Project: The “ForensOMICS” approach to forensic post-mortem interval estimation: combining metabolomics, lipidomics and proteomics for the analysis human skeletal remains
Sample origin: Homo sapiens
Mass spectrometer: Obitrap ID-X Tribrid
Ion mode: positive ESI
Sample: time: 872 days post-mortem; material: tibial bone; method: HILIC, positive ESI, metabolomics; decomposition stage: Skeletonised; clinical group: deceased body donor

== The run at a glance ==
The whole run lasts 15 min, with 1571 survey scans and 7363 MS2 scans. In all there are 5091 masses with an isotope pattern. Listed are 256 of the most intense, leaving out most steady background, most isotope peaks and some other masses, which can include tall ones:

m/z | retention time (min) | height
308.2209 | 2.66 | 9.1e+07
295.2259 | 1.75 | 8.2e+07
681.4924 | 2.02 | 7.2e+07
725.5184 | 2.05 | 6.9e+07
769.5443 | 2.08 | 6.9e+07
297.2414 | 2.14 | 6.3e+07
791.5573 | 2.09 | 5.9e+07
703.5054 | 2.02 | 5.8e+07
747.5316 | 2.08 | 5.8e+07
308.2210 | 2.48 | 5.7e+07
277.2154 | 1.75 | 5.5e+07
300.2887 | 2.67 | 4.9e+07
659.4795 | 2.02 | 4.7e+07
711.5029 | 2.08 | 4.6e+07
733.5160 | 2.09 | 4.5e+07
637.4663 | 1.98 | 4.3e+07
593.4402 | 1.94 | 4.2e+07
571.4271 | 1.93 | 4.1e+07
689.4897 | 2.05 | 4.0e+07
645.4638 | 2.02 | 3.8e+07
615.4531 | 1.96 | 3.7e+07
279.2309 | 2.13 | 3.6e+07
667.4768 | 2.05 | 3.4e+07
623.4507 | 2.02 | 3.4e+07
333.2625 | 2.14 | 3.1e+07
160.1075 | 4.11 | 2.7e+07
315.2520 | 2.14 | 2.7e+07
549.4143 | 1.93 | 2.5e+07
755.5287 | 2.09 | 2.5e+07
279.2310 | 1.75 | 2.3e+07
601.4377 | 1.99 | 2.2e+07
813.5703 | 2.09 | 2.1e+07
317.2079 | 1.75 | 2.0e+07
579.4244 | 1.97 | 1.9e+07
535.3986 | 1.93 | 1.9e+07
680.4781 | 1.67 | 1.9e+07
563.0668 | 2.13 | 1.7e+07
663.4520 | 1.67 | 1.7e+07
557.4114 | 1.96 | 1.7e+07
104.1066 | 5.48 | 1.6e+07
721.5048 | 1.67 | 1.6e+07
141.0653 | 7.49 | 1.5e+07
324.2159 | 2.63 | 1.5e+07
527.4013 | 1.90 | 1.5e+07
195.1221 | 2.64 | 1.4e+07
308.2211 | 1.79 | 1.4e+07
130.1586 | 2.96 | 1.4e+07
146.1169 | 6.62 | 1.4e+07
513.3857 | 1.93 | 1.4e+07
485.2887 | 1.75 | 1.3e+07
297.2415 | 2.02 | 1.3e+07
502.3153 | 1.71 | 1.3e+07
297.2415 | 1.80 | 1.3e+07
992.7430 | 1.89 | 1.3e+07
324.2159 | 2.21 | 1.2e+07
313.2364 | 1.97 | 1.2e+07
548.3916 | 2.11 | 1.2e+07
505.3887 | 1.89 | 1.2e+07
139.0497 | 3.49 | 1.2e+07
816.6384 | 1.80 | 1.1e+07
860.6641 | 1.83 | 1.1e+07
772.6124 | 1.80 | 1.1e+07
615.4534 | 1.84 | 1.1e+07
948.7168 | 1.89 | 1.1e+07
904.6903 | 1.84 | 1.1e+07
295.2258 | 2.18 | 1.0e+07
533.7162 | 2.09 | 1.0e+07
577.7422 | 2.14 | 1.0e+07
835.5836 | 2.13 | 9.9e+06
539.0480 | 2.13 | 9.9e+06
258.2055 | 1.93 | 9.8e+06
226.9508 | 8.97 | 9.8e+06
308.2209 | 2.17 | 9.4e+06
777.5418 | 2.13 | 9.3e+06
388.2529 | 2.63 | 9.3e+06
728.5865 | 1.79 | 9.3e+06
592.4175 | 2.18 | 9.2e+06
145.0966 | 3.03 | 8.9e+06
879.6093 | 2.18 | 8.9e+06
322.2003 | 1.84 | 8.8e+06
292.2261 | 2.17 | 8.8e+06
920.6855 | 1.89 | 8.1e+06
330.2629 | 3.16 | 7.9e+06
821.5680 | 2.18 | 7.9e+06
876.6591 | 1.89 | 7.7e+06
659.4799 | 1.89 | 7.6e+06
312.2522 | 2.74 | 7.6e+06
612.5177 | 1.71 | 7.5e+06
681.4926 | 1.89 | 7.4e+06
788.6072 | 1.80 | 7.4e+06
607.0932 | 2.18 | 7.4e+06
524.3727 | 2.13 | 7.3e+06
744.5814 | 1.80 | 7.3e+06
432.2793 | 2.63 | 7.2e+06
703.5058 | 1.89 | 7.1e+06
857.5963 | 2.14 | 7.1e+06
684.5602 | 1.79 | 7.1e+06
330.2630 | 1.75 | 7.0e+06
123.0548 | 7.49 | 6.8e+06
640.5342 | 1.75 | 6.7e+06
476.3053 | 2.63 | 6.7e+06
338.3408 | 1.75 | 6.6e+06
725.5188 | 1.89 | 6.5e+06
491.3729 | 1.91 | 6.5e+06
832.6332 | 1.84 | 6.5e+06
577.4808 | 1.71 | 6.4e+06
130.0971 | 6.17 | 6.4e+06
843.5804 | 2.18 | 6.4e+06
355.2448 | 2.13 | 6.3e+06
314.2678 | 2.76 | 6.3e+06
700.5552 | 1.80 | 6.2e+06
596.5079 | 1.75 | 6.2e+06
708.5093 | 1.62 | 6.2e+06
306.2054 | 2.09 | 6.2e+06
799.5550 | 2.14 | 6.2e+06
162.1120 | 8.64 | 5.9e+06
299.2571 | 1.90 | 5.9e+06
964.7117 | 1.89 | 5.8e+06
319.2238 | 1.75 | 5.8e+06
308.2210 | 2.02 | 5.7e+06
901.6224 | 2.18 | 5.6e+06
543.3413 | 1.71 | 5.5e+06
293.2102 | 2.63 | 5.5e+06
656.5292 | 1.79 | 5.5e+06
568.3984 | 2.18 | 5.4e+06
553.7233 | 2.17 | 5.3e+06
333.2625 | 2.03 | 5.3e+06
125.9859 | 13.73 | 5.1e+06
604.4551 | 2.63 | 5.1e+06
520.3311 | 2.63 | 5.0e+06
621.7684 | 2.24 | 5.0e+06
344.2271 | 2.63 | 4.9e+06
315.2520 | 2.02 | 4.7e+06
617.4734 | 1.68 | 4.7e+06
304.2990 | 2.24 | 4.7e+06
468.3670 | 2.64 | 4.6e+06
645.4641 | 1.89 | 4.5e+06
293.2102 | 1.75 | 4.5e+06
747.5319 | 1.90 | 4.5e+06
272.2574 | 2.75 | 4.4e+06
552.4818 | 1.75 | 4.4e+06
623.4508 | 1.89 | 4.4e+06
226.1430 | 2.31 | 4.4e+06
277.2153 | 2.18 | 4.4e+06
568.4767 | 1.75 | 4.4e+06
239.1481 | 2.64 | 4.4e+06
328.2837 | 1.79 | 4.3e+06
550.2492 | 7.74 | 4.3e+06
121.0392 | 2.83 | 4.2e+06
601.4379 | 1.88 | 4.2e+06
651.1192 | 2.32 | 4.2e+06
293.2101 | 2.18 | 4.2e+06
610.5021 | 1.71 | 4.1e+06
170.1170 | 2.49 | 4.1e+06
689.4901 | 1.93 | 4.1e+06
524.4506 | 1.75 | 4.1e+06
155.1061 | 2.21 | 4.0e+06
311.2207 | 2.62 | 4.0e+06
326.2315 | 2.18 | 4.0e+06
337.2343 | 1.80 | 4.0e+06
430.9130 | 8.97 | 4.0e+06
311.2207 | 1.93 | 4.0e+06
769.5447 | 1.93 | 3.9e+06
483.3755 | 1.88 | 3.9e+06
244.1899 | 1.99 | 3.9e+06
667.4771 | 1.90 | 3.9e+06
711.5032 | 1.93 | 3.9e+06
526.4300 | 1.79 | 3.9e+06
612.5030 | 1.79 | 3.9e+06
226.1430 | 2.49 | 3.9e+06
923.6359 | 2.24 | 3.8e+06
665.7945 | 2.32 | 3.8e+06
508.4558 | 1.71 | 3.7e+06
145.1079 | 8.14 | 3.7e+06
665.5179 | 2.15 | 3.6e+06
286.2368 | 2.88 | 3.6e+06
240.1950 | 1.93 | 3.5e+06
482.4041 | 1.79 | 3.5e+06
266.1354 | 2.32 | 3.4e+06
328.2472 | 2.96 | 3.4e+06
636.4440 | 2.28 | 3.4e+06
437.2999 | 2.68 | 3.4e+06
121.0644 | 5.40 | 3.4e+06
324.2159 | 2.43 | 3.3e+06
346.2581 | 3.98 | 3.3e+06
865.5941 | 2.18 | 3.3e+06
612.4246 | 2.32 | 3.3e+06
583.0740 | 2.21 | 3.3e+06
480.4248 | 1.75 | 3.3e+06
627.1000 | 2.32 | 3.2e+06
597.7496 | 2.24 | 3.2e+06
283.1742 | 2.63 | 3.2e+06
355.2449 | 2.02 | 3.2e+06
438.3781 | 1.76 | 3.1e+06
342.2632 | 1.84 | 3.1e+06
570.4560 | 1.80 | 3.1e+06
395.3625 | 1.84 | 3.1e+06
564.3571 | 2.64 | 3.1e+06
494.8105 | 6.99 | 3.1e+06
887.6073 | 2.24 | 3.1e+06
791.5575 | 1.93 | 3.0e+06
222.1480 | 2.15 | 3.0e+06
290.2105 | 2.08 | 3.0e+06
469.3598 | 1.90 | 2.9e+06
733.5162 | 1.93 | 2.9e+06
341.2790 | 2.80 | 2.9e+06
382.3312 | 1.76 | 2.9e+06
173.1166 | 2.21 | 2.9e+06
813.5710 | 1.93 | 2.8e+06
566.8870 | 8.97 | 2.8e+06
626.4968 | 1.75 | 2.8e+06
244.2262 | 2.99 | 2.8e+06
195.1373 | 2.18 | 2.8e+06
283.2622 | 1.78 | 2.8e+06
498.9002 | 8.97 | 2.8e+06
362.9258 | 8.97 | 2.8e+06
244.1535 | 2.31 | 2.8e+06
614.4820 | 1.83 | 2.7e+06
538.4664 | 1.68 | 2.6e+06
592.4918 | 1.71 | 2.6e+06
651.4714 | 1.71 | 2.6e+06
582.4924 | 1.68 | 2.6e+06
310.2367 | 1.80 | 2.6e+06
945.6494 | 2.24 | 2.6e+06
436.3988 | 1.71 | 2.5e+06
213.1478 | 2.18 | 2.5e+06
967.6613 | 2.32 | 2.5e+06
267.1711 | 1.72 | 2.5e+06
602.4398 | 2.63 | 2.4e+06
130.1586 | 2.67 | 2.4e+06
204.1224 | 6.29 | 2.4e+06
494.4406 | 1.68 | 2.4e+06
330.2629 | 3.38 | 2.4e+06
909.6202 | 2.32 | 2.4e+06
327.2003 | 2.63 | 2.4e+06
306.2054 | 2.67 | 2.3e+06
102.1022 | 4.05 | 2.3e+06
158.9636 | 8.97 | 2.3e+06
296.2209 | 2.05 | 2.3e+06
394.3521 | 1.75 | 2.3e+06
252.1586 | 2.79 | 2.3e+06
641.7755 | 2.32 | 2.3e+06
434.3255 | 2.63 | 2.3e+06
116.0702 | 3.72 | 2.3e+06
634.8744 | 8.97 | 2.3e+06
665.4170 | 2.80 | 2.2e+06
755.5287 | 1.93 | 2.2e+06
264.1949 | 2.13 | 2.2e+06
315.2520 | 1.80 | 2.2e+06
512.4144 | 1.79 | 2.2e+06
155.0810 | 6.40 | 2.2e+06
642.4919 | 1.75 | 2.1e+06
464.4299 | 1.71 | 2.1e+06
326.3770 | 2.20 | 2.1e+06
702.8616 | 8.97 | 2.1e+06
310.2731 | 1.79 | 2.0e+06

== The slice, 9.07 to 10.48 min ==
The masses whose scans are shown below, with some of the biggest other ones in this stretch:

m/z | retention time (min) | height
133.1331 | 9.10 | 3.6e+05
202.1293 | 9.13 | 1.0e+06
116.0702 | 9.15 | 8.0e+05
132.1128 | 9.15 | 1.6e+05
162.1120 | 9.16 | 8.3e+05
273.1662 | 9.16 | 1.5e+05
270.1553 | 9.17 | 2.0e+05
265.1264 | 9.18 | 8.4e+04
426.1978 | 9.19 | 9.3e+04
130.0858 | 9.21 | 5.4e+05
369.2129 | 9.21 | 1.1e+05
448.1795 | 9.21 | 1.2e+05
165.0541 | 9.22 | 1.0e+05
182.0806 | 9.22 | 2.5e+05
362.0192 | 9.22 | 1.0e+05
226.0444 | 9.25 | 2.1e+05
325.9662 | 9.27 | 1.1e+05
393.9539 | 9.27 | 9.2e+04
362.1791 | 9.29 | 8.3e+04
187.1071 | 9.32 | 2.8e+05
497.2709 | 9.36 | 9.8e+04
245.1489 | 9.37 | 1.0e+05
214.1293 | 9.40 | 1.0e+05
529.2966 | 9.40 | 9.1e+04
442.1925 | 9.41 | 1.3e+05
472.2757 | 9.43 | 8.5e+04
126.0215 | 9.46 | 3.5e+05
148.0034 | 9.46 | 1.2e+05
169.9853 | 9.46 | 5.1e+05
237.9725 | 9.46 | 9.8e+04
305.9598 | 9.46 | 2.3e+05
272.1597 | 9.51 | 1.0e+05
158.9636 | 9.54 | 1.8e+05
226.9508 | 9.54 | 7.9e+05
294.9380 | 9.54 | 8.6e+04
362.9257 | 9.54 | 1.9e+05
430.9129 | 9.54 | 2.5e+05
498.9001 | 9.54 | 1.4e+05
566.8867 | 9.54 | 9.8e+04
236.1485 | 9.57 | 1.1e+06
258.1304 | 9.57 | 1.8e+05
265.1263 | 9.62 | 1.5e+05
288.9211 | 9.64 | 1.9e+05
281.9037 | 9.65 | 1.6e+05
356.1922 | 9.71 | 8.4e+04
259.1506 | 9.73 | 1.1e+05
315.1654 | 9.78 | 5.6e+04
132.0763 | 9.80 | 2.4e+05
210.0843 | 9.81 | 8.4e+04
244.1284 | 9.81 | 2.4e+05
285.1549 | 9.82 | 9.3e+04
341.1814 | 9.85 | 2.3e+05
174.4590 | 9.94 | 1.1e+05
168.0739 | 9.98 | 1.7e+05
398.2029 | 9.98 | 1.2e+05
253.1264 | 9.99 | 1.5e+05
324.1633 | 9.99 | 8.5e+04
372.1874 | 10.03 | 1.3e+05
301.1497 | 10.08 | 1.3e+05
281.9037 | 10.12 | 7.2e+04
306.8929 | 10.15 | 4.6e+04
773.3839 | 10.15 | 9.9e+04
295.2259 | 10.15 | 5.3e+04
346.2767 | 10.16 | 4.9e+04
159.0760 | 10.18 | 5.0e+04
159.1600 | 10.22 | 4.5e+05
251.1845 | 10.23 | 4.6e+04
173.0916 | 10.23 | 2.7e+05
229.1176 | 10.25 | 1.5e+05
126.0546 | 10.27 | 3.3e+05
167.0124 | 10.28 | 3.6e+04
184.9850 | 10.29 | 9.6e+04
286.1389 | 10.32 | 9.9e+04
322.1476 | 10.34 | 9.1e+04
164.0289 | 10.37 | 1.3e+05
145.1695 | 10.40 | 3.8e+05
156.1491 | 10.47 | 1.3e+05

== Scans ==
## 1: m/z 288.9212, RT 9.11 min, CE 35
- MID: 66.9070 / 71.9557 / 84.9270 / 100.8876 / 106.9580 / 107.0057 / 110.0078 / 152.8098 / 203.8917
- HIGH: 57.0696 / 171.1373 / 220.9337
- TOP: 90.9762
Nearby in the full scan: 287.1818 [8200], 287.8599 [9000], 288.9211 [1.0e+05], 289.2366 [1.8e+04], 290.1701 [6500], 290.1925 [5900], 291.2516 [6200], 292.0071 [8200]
Not annotated.

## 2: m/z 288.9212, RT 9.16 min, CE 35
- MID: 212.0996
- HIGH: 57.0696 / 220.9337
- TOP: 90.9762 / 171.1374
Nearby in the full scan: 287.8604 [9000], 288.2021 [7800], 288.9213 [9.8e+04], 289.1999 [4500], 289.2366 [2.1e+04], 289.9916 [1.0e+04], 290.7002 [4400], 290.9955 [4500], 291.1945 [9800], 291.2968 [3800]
Unknown.

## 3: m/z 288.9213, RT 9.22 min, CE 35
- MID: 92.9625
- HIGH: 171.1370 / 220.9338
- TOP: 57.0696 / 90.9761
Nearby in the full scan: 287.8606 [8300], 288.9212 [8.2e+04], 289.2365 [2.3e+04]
No annotation.

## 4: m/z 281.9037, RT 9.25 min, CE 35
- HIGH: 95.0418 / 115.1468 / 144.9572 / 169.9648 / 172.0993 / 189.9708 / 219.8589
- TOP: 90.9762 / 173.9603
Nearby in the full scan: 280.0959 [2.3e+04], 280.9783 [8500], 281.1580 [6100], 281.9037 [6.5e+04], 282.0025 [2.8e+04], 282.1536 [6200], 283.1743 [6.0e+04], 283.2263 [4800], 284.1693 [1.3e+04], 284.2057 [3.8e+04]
Reads as inorganic or metal-containing ion.

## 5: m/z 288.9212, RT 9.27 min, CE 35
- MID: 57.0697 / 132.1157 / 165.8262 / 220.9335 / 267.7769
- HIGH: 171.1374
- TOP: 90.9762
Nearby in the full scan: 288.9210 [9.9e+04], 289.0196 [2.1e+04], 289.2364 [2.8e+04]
Not annotated.

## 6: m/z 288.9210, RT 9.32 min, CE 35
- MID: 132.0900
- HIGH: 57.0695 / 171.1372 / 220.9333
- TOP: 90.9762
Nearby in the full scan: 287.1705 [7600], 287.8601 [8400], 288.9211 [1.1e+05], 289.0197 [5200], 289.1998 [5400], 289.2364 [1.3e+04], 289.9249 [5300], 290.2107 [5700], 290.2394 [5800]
Unassigned.

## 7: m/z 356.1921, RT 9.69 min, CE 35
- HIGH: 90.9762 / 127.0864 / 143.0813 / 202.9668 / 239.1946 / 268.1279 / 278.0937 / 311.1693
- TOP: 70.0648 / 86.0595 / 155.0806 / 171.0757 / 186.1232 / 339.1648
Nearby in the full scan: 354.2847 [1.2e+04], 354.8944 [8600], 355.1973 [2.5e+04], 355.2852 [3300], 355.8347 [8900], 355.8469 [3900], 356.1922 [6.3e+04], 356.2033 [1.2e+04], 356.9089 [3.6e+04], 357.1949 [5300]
Ion C15H26N5O5+, likely [M+H]+ of C15H25N5O5; structure open. Class: Carboxylic acids and derivatives.
Peaks: m/z 339.1648 C15H23N4O5+ (loss of NH3); m/z 311.1693 C14H23N4O4+ (loss of CH3NO); m/z 268.1279 C12H18N3O4+ (loss of C3H8N2O); m/z 186.1232 C8H16N3O2+ (loss of C7H10N2O3); m/z 171.0757 C7H11N2O3+ (loss of C8H15N3O2); m/z 155.0806 C7H11N2O2+; m/z 143.0813 C6H11N2O2+; m/z 127.0864 C6H11N2O+; m/z 86.0595 C4H8NO+; m/z 70.0648 C4H8N+

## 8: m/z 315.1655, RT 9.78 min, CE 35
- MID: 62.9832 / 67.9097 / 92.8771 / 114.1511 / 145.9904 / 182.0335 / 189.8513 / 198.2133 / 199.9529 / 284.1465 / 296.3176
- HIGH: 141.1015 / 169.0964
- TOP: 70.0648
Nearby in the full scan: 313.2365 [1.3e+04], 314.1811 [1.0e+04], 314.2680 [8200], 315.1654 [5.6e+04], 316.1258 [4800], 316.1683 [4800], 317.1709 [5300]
Ion C13H23N4O5+, likely [M+H]+ of C13H22N4O5; structure open. A better scan would help confirm this.
Peaks: m/z 284.1465 C12H20N4O4+•; m/z 169.0964 C8H13N2O2+ (loss of C5H10N2O3); m/z 141.1015 C7H13N2O+ (loss of C6H10N2O4); m/z 70.0648 C4H8N+
Ranked candidates for C13H22N4O5 [M+H]+: CC(N)C(=O)NCC(=O)N1CCCC1C(=O)NC(C)C(=O)O (in silico) 19%; none of these 81%

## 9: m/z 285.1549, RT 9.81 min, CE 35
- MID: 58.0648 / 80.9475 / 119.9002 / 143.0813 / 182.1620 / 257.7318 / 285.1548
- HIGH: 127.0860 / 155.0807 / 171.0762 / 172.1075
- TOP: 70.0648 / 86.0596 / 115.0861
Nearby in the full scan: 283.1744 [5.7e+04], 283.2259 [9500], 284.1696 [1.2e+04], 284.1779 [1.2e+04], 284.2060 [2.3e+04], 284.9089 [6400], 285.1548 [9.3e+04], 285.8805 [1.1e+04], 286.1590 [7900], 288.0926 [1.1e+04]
Ion C12H21N4O4+, likely [M+H]+ of C12H20N4O4; structure open. Class: Carboxylic acids and derivatives.
Peaks: m/z 285.1548 C12H21N4O4+ precursor; m/z 172.1075 C7H14N3O2+ (loss of C5H7NO2); m/z 171.0762 C7H11N2O3+ (loss of C5H10N2O); m/z 155.0807 C7H11N2O2+ (loss of C5H10N2O2); m/z 143.0813 C6H11N2O2+ (loss of C6H10N2O2); m/z 127.0860 C6H11N2O+ (loss of C6H10N2O3); m/z 115.0861 C5H11N2O+ (loss of C7H10N2O3); m/z 86.0596 C4H8NO+ (loss of C8H13N3O3); m/z 70.0648 C4H8N+; m/z 58.0648 C3H8N+
Ranked candidates for C12H20N4O4 [M+H]+: NC(=O)C1CCCN1C(=O)CNC(=O)C1CC(O)CN1 (in silico) 21%; none of these 79%

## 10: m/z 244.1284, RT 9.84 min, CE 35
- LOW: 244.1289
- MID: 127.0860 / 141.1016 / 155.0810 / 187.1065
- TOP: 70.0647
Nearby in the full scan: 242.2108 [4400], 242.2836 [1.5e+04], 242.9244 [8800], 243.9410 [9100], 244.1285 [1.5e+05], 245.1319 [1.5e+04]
The ion is C10H18N3O4+.
Peaks: m/z 244.1289 C10H18N3O4+ precursor; m/z 187.1065 C8H15N2O3+ (loss of C2H3NO); m/z 155.0810 C7H11N2O2+ (loss of C3H7NO2); m/z 141.1016 C7H13N2O+ (loss of C3H5NO3); m/z 127.0860 C6H11N2O+ (loss of C4H7NO3); m/z 70.0647 C4H8N+ (loss of C6H10N2O4)

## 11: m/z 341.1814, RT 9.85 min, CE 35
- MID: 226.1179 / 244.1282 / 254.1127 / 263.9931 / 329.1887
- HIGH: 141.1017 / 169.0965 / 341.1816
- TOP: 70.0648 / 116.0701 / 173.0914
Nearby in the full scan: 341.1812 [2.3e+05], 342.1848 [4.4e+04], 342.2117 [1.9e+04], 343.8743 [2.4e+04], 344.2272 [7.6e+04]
Ion C15H25N4O5+, likely [M+H]+ of C15H24N4O5; structure open. Class: Polypeptides.
Peaks: m/z 341.1816 C15H25N4O5+ precursor; m/z 254.1127 C11H16N3O4+ (loss of C4H9NO); m/z 244.1282 C10H18N3O4+ (loss of C5H7NO); m/z 226.1179 C10H16N3O3+ (loss of C5H9NO2); m/z 173.0914 C7H13N2O3+ (loss of C8H12N2O2); m/z 169.0965 C8H13N2O2+ (loss of C7H12N2O3); m/z 141.1017 C7H13N2O+; m/z 116.0701 C5H10NO2+; m/z 70.0648 C4H8N+
Ranked candidates for C15H24N4O5 [M+H]+: CC(NC(=O)C1CCCN1)C(=O)NCC(=O)N1CCCC1C(=O)O (in silico) 23%; none of these 77%

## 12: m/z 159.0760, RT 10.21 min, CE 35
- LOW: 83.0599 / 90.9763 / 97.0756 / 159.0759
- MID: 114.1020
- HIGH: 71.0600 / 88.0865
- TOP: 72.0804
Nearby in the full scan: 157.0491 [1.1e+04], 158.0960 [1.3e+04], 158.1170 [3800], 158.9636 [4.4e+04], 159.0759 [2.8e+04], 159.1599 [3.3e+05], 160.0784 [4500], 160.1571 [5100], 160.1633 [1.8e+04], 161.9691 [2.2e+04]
Ion C6H11N2O3+, likely [M+H]+ of C6H10N2O3; structure open. The spectrum may be mixed.
Peaks: m/z 159.0759 C6H11N2O3+ precursor; m/z 97.0756 C5H9N2+ (loss of CH2O3); m/z 83.0599 C4H7N2+ (loss of C2H4O3); m/z 72.0804 C4H10N+ (loss of C2HNO3); m/z 71.0600 C3H7N2+ (loss of C3H4O3)

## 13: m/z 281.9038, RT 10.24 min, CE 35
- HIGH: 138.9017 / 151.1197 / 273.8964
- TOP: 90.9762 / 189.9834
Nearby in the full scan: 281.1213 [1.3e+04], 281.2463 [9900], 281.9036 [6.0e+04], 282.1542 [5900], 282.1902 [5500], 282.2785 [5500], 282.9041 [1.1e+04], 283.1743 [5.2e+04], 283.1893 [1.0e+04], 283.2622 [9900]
Reads as inorganic or metal-containing ion.

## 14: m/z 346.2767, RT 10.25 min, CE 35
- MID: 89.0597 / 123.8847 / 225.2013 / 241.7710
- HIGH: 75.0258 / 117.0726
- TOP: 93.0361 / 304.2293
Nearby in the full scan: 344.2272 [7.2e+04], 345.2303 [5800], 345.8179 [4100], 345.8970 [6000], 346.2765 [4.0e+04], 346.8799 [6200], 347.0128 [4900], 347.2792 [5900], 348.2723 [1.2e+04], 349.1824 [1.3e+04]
Formula candidates: C19H40NO2S+ 0.17. Neutral losses: C3H6 to 304.2293.

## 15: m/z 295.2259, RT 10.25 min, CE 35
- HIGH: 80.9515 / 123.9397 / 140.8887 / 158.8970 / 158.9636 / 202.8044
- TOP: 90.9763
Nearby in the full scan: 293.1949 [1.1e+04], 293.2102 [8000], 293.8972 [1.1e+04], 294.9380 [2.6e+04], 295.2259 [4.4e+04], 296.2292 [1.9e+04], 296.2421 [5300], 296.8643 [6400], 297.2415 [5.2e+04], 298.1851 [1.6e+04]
Best ion formula, uncertain: C18H31O3+. A better scan would help confirm this. Much of the strong signal is not assigned to this ion.

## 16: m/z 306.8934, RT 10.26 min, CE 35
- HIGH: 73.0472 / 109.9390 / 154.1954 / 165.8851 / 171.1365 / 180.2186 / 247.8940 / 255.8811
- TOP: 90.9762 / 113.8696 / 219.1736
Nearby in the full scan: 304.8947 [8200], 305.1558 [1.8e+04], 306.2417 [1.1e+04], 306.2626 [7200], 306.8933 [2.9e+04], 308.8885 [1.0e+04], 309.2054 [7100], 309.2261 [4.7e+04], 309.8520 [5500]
Reads as inorganic or metal-containing ion. A better scan would help confirm this.

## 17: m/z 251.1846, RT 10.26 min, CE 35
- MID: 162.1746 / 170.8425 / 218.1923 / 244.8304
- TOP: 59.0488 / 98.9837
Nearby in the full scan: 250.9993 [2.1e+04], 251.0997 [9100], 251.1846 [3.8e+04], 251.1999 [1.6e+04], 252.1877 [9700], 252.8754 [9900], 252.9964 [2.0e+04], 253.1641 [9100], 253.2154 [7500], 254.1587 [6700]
Best ion formula, uncertain: C12H27O5+. A better scan would help confirm this. Much of the strong signal is not assigned to this ion. The spectrum may be mixed.

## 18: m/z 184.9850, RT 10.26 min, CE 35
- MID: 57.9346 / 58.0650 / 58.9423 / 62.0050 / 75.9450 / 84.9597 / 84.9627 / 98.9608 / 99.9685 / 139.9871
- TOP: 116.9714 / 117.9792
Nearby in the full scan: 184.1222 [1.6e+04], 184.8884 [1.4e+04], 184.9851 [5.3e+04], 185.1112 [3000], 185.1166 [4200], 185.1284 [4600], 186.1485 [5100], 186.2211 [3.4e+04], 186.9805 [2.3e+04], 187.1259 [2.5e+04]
Reads as inorganic or metal-containing ion.

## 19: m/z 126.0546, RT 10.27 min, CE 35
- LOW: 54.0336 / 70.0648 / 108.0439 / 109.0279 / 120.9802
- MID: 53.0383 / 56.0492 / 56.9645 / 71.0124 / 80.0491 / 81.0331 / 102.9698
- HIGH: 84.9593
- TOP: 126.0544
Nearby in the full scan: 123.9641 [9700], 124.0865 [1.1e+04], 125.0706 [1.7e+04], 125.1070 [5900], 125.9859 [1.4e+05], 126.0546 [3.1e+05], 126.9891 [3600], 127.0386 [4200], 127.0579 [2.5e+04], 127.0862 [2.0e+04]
Ion C6H8NO2+, likely [M+H]+ of C6H7NO2; structure open.

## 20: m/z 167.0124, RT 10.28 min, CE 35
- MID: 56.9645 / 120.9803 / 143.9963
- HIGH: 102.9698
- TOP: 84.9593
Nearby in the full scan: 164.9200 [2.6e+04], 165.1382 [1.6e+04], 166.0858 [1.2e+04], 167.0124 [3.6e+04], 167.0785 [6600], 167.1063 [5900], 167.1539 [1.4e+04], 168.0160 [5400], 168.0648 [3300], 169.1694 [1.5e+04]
Probably not a sample metabolite as such: calcium adduct ion, CaC5H7N2O2+.

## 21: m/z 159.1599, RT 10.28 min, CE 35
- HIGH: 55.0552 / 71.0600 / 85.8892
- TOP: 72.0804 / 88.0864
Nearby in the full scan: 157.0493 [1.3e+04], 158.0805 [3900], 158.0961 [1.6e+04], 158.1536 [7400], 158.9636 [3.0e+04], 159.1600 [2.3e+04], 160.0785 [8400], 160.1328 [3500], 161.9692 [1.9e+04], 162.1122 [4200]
Ion C7H19N4+, likely [M+H]+ of C7H18N4; structure open. The spectrum may be mixed.
Peaks: m/z 88.0864 C3H10N3+ (loss of C4H9N); m/z 72.0804 C4H10N+ (loss of C3H9N3); m/z 71.0600 C3H7N2+ (loss of C4H12N2)
Ranked candidates for C7H18N4 [M+H]+: CN=C(NC)NCCCCN (in silico) 13%; CN(C)C(=N)NCCCCN (in silico) 6%; CN=C(N)N(C)CCCCN (in silico) 5%; none of these 76%

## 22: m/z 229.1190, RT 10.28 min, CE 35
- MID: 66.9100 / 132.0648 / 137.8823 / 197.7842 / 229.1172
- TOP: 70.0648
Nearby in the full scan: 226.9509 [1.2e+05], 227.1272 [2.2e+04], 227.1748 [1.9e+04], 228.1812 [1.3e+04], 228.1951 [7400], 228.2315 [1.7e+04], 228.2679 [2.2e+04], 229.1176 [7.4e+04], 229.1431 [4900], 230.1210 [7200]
No annotation.

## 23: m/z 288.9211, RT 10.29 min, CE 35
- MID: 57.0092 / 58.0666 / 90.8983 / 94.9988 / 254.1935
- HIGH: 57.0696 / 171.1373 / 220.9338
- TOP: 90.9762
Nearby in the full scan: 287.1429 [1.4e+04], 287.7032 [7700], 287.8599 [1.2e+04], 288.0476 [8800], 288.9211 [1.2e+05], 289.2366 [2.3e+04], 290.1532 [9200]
Unknown.

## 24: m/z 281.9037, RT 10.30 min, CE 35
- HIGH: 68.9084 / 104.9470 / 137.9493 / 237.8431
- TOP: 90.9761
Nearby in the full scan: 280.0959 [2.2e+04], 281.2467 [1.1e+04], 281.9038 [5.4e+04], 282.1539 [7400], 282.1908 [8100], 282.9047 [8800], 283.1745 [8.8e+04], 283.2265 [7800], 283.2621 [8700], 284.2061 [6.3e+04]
Reads as inorganic or metal-containing ion.

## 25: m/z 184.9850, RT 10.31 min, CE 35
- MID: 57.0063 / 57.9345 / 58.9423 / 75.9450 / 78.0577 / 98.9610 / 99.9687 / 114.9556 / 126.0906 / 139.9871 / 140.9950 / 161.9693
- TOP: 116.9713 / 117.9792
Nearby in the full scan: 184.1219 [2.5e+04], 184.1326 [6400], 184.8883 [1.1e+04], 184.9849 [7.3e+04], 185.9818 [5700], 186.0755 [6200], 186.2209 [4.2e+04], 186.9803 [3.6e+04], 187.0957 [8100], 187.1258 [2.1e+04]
Reads as inorganic or metal-containing ion.

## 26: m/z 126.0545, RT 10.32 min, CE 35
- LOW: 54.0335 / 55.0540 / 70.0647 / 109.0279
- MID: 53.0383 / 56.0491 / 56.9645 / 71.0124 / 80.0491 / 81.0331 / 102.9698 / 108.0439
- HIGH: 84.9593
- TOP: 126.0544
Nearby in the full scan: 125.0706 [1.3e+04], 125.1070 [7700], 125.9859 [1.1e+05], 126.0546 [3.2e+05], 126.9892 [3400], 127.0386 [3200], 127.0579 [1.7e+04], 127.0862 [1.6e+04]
Ion C6H8NO2+, likely [M+H]+ of C6H7NO2; structure open.
Peaks: m/z 126.0544 C6H8NO2+ precursor; m/z 109.0279 C6H5O2+ (loss of NH3); m/z 108.0439 C6H6NO+ (loss of H2O); m/z 81.0331 C5H5O+ (loss of CH3NO); m/z 80.0491 C5H6N+ (loss of CH2O2); m/z 71.0124 C3H3O2+ (loss of C3H5N); m/z 70.0647 C4H8N+ (loss of C2O2); m/z 56.0491 C3H6N+ (loss of C3H2O2); m/z 55.0540 C4H7+ (loss of C2HNO2); m/z 54.0335 C3H4N+ (loss of C3H4O2); m/z 53.0383 C4H5+ (loss of C2H3NO2)
Ranked candidates for C6H7NO2 [M+H]+: 7-methyl-4H-1,4-oxazepin-5-one, CC1=CC(=O)NC=CO1 9%; 2-methyl-4H-1,4-oxazepin-5-one, CC1=CNC(=O)C=CO1 6%; Cc1occc(=O)c1N (in silico) 4%; 2-methyl-1,4-oxazepin-6-ol, CC1=CN=CC(O)=CO1 3%; Cc1c(N)occc1=O (in silico) 3%; none of these 75%

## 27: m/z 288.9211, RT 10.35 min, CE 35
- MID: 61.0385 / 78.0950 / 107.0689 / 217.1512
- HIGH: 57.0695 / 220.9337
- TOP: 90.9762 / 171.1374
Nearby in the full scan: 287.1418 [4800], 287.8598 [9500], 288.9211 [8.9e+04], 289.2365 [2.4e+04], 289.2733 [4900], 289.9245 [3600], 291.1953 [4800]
Unassigned.

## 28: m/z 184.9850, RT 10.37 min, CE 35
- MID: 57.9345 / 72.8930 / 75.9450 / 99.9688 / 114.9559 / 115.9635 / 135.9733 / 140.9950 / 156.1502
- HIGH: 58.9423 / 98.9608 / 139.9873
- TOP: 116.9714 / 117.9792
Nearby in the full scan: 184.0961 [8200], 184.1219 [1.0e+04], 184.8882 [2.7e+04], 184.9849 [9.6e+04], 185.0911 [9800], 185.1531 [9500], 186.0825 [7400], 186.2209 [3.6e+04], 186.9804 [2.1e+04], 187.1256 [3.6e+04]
Reads as inorganic or metal-containing ion.

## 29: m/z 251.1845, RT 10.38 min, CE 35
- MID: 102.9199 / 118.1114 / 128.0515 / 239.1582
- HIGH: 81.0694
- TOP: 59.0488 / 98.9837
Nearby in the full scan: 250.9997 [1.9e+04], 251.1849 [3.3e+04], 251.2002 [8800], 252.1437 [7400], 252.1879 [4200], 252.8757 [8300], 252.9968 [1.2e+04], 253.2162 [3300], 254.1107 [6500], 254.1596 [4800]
Best ion formula, uncertain: C12H27O5+. A better scan would help confirm this. Much of the strong signal is not assigned to this ion.

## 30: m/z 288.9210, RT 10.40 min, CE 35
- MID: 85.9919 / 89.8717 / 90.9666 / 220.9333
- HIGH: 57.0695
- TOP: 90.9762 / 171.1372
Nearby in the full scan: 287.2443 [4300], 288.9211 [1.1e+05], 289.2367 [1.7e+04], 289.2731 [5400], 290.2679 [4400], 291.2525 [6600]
No annotation.

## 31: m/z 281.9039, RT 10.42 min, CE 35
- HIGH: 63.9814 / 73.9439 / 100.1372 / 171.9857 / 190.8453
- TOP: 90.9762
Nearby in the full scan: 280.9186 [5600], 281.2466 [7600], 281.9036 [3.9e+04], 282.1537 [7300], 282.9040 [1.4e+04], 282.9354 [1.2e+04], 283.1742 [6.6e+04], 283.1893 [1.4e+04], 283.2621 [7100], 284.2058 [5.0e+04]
Reads as inorganic or metal-containing ion.

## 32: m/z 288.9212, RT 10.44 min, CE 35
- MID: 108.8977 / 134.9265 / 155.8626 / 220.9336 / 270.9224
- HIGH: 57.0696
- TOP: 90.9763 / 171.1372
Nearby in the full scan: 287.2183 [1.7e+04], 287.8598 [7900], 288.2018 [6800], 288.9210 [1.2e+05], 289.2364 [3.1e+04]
No annotation.

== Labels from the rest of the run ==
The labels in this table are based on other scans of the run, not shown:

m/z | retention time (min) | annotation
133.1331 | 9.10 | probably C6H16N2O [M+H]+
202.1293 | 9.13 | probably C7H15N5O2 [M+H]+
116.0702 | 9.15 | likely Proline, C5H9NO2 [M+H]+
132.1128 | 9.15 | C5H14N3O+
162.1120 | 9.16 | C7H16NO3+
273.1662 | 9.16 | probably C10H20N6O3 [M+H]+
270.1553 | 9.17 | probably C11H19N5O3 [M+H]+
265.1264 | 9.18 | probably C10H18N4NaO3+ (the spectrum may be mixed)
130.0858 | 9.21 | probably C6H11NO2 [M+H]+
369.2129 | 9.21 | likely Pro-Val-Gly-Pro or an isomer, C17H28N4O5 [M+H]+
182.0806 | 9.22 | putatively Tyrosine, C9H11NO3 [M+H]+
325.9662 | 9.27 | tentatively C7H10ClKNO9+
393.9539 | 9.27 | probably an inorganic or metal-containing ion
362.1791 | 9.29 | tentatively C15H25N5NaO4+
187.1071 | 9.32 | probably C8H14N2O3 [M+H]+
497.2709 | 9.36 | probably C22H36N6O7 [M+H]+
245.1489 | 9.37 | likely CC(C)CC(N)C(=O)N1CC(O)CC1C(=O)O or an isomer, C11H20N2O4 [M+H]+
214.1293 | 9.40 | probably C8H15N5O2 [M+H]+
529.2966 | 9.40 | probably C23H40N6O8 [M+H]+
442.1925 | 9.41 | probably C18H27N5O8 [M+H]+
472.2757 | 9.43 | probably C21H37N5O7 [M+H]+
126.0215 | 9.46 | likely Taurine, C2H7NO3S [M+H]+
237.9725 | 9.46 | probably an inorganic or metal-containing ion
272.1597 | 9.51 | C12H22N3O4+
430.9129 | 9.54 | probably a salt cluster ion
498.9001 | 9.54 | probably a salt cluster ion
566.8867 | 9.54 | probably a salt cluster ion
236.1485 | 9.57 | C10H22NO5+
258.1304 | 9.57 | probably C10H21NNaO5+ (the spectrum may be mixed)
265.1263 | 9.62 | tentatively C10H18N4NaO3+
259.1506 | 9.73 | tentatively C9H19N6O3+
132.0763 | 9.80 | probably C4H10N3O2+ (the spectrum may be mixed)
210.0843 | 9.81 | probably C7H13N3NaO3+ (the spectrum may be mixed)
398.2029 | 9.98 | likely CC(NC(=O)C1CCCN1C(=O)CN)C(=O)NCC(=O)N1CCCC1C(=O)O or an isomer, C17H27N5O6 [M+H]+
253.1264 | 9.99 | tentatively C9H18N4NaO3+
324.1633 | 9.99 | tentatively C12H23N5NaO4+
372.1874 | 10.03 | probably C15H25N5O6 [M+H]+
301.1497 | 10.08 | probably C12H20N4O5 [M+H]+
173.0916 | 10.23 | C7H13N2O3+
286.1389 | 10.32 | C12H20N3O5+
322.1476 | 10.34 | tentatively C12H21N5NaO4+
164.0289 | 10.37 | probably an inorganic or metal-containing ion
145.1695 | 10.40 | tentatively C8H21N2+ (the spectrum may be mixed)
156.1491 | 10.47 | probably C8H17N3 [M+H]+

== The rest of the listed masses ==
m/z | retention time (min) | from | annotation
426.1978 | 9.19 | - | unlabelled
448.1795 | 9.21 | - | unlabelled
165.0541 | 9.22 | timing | probably [M+H-NH3]+ of the molecule that gives 182.0806 (putatively Tyrosine)
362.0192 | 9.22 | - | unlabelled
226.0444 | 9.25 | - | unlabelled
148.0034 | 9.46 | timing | probably [M+Na]+ of the molecule that gives 126.0215 (likely Taurine)
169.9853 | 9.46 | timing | probably [M+2Na-H]+ of the molecule that gives 126.0215 (likely Taurine)
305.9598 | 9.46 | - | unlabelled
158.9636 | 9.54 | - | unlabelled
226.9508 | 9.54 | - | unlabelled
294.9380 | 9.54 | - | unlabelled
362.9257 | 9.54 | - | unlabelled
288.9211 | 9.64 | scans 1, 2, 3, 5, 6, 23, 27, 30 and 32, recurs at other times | unlabelled (perhaps background, or a peak's tail)
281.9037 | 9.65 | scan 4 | probably an inorganic or metal-containing ion
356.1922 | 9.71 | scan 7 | probably C15H25N5O5 [M+H]+
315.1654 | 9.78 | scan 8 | probably C13H22N4O5 [M+H]+
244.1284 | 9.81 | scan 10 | C10H18N3O4+
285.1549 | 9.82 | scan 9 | probably C12H20N4O4 [M+H]+
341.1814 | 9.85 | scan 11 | probably C15H24N4O5 [M+H]+
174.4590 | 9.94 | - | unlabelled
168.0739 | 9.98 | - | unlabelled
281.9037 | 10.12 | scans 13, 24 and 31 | probably an inorganic or metal-containing ion
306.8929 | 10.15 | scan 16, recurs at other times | probably an inorganic or metal-containing ion (perhaps background, or a peak's tail)
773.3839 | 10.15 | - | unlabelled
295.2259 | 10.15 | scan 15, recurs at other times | tentatively C18H31O3+ (the spectrum may be mixed) (perhaps background, or a peak's tail)
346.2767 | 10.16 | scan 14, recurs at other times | unlabelled (perhaps background, or a peak's tail)
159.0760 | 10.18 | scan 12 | probably C6H10N2O3 [M+H]+ (the spectrum may be mixed)
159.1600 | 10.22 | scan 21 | probably C7H18N4 [M+H]+ (the spectrum may be mixed)
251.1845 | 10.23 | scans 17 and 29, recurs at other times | tentatively C12H27O5+ (the spectrum may be mixed) (perhaps background, or a peak's tail)
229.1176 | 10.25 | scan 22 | unlabelled
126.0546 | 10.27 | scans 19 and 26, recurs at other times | probably C6H7NO2 [M+H]+ (perhaps background, or a peak's tail)
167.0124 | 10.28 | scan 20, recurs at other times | probably a calcium adduct ion (perhaps background, or a peak's tail)
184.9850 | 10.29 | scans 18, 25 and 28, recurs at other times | probably an inorganic or metal-containing ion (perhaps background, or a peak's tail)

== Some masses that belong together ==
- At 9.22 min, 2 masses probably come from one molecule, putatively Tyrosine (C9H11NO3): 182.0806 [M+H]+ and 165.0541 [M+H-NH3]+.
- At 9.46 min, 3 masses probably come from one molecule, likely Taurine (C2H7NO3S): 126.0215 [M+H]+, 148.0034 [M+Na]+ and 169.9853 [M+2Na-H]+.